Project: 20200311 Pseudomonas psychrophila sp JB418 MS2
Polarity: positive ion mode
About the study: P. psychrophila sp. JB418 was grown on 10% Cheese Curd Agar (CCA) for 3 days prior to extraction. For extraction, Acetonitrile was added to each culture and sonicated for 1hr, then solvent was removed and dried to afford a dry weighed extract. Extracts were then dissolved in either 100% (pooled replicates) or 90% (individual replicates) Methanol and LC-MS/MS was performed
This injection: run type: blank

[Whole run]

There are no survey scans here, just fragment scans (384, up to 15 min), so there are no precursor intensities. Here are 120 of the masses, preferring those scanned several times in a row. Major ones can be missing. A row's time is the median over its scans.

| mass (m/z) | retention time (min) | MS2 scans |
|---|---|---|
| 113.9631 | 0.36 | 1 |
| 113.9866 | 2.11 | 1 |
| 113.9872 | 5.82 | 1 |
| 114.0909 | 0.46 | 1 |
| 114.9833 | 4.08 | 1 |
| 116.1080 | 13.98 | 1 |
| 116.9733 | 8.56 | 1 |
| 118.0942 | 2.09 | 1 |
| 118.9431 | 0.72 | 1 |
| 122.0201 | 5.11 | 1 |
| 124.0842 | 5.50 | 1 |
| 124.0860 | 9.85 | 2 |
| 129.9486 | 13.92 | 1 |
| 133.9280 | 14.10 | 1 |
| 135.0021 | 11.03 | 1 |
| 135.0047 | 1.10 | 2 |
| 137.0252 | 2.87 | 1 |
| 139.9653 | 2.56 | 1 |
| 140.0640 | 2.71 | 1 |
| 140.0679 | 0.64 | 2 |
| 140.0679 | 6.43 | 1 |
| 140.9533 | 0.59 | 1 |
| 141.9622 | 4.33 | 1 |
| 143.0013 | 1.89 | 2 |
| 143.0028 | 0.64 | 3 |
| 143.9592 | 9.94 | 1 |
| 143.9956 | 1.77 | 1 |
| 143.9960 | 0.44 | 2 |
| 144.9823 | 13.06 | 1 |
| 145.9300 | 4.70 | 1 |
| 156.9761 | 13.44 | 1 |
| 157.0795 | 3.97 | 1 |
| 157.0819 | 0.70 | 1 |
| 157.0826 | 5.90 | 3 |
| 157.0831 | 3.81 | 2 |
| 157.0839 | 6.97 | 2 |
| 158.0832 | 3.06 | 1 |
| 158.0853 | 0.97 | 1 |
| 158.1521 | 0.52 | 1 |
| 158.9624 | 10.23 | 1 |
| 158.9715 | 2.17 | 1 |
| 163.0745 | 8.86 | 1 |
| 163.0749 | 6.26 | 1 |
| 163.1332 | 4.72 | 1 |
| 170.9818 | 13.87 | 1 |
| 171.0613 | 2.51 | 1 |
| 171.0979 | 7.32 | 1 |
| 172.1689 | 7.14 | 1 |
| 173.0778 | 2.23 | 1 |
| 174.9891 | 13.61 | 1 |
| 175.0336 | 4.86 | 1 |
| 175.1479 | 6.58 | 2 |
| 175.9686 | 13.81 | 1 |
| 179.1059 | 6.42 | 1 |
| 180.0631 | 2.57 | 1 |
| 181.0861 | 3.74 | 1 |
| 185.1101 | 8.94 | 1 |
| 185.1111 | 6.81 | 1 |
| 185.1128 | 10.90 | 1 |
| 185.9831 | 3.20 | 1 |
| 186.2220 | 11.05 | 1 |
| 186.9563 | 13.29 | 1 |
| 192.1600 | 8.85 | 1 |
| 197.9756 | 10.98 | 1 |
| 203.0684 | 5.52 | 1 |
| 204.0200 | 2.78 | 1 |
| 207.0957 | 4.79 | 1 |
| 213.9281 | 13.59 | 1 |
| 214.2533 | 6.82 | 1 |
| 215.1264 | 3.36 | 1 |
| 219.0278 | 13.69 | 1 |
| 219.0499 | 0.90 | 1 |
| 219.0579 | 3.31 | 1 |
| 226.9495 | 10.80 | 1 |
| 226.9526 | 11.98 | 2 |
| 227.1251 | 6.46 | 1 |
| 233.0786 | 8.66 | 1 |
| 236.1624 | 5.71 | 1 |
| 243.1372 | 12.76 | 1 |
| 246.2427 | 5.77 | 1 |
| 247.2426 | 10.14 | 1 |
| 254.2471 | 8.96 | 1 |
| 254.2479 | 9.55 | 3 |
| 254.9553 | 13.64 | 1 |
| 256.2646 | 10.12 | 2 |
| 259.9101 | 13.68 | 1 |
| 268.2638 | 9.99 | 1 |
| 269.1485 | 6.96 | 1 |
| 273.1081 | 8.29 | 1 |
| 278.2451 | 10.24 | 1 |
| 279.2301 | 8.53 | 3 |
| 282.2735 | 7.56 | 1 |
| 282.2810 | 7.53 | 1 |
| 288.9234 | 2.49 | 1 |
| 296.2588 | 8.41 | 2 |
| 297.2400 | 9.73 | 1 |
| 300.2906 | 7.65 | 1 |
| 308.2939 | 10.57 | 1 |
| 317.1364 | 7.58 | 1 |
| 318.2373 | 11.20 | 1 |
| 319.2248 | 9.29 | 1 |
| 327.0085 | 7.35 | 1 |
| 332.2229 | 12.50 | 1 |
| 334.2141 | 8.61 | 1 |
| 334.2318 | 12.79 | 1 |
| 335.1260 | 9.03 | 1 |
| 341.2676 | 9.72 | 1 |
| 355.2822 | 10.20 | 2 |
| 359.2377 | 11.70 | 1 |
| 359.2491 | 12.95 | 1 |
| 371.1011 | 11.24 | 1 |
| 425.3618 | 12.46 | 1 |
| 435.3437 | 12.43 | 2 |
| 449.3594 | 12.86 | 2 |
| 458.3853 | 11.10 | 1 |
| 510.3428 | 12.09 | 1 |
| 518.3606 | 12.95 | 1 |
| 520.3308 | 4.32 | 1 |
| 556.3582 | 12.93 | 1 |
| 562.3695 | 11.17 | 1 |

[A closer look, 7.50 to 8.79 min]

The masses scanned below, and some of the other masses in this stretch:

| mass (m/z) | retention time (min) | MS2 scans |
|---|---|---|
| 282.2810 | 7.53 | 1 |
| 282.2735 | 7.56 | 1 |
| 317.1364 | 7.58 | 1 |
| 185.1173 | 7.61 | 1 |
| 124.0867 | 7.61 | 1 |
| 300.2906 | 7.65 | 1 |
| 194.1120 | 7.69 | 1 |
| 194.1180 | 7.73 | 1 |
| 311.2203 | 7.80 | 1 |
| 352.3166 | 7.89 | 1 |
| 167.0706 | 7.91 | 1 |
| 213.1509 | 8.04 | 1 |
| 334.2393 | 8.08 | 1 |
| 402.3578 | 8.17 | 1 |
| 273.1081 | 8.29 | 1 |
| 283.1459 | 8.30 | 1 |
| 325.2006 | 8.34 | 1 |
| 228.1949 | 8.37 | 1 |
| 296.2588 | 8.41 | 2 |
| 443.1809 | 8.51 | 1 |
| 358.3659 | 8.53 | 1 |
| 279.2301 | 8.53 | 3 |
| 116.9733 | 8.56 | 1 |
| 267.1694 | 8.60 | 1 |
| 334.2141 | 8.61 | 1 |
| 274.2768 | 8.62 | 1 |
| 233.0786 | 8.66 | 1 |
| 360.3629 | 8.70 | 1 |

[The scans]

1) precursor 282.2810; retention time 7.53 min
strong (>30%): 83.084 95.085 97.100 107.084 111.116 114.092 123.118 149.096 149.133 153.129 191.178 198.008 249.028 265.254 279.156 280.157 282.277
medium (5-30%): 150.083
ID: Losses from the precursor: NH3 to 265.254. No confident formula. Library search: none.

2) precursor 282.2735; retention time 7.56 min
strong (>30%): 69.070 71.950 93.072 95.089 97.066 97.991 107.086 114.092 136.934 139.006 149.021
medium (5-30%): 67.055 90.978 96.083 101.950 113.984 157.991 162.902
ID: No confident formula. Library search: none.

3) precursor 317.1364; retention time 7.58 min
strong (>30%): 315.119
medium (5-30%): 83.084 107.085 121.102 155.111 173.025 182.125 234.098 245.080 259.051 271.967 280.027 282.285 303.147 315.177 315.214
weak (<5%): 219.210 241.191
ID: No confident formula. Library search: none.

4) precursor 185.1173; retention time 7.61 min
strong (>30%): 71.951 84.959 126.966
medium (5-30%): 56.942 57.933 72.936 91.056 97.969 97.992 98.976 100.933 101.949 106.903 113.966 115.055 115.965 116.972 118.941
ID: Best ion formula, uncertain: C10H17O3+. Much of the strong signal is not assigned to this ion.

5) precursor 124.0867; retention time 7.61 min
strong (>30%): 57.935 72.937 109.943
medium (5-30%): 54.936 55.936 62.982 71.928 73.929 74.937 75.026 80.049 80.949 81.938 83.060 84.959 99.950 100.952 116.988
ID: Best ion formula, uncertain: C6H10N3+. Much of the strong signal is not assigned to this ion.

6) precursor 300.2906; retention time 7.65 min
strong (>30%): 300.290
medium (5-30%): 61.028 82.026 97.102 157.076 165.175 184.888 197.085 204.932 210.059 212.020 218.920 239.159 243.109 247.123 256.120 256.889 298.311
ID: Best ion formula, uncertain: C18H38NO2+.

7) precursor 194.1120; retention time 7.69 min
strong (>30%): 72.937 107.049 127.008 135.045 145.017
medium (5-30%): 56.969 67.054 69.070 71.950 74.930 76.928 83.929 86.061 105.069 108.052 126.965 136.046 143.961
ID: No confident formula. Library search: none.

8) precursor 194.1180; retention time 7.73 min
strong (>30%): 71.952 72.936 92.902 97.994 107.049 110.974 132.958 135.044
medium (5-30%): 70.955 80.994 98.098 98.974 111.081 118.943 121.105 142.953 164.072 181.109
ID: Likely formula C11H15NO2 ([M+H]+, ion C11H16NO2+). Much of the strong signal is not assigned to this ion.

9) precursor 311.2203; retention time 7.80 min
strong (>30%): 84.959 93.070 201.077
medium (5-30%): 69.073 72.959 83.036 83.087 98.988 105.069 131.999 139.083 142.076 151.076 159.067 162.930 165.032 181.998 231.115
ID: Best ion formula, uncertain: C18H31O4+. This spectrum alone may not be enough to confirm it. Much of the strong signal is not assigned to this ion.

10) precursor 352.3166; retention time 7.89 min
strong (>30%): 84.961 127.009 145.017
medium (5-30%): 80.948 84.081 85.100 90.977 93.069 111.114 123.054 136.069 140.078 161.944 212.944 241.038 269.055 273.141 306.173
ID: No confident formula. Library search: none.

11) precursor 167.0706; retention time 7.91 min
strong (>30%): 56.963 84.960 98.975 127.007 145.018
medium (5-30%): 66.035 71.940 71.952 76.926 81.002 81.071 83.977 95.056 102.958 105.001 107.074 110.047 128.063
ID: Best ion formula, uncertain: C9H11O3+. Much of the strong signal is not assigned to this ion.

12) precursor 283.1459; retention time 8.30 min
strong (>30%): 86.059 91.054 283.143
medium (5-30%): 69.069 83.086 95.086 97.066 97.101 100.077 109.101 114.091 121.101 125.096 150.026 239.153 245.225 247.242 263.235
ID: Candidate ion formulas, none certain: C17H19N2O2+, score 0.09. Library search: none.

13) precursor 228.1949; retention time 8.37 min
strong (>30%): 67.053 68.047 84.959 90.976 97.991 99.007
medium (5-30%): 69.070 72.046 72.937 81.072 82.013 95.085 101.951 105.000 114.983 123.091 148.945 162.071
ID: Best ion formula, uncertain: C13H26NO2+. Much of the strong signal is not assigned to this ion.

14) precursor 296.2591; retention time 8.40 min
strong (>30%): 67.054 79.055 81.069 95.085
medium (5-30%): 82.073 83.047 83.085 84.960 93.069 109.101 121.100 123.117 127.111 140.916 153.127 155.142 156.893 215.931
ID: Ion formula C18H34NO2+; adduct and structure open.
Peak formulas, by exact mass:
- 153.127 C10H17O+
- 127.111 C8H15O+
- 123.117 C9H15+
- 109.101 C8H13+
- 95.085 C7H11+
- 93.069 C7H9+
- 83.085 C6H11+
- 81.069 C6H9+
- 79.055 C6H7+
- 67.054 C5H7+

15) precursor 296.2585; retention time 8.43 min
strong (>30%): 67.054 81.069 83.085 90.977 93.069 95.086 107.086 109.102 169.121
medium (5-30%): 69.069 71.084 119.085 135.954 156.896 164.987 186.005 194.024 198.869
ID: Ion formula C18H34NO2+; adduct and structure open.
Peak formulas, by exact mass:
- 169.121 C10H17O2+
- 119.085 C9H11+
- 107.086 C8H11+
- 95.086 C7H11+
- 93.069 C7H9+
- 83.085 C6H11+
- 81.069 C6H9+
- 69.069 C5H9+
- 67.054 C5H7+

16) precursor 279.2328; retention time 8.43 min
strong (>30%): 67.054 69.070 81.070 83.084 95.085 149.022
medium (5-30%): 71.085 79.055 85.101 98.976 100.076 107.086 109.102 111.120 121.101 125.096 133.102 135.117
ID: Ion formula C18H31O2+; adduct and structure open.
Peak formulas, by exact mass:
- 135.117 C10H15+
- 125.096 C8H13O+
- 121.101 C9H13+
- 109.102 C8H13+
- 107.086 C8H11+
- 95.085 C7H11+
- 85.101 C6H13+
- 81.070 C6H9+
- 79.055 C6H7+
- 71.085 C5H11+
- 69.070 C5H9+
- 67.054 C5H7+

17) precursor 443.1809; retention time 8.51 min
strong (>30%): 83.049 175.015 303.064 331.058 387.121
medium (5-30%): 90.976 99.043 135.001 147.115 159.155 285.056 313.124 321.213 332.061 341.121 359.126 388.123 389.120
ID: No confident formula. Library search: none.

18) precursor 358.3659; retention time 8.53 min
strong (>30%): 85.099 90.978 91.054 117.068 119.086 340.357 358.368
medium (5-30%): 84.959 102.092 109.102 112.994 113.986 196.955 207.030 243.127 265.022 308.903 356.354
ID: No confident formula. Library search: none.

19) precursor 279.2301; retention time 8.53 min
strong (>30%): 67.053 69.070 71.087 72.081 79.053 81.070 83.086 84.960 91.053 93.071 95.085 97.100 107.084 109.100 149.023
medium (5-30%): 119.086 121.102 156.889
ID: Best ion formula, uncertain: C18H31O2+.

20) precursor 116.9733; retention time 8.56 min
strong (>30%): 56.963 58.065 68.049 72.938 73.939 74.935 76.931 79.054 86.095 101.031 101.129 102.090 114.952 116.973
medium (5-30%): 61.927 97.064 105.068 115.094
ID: No confident formula. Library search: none.

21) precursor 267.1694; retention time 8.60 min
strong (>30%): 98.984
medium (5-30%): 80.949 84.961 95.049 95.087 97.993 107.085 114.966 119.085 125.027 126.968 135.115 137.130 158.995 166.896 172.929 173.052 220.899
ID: No confident formula. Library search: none.

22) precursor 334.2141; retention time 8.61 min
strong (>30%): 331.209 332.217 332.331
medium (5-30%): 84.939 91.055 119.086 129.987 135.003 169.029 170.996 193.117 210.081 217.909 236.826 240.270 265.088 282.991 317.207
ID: No confident formula. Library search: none.

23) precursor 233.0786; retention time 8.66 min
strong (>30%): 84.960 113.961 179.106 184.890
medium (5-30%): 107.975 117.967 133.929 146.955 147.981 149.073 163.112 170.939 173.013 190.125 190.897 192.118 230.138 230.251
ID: No confident formula. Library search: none.

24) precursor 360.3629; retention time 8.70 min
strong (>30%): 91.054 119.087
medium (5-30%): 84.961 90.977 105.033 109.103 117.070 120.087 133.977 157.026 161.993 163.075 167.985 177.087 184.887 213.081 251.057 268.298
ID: Ion formula C25H46N+; adduct and structure open. Much of the strong signal is not assigned to this ion.

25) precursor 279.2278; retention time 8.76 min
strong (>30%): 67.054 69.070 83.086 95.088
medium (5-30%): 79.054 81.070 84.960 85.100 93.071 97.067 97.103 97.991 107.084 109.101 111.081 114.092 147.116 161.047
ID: Candidate ion formulas, none certain: C13H31N2O4+, score 0.11. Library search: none.

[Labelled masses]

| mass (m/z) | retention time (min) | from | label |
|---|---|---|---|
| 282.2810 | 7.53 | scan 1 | unknown |
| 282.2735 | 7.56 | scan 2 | unknown |
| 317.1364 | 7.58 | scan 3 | unknown |
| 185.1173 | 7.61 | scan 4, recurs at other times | tentatively C10H17O3+ (the spectrum may be mixed) (perhaps background, or a peak's tail) |
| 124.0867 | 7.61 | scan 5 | tentatively C6H10N3+ (the spectrum may be mixed) |
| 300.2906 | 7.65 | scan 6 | tentatively C18H38NO2+ |
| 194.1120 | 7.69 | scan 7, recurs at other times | unknown (perhaps background, or a peak's tail) |
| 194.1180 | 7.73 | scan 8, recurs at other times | probably C11H15NO2 [M+H]+ (the spectrum may be mixed) (perhaps background, or a peak's tail) |
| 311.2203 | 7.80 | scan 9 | tentatively C18H31O4+ (the spectrum may be mixed) |
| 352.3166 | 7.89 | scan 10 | unknown |
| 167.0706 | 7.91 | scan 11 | tentatively C9H11O3+ (the spectrum may be mixed) |
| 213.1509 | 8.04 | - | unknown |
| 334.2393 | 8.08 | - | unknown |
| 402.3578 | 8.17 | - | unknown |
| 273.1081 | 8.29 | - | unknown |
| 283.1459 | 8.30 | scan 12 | unknown |
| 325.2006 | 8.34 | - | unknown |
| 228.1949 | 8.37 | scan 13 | tentatively C13H26NO2+ (the spectrum may be mixed) |
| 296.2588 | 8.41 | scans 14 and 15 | C18H34NO2+ |
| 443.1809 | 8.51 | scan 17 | unknown |
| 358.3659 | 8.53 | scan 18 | unknown |
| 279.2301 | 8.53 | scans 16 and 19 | C18H31O2+ |
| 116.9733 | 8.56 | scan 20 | unknown |
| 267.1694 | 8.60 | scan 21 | unknown |
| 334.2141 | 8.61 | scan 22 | unknown |
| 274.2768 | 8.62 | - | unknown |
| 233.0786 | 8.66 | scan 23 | unknown |
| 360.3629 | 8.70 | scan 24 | probably C25H46N+ (the spectrum may be mixed) |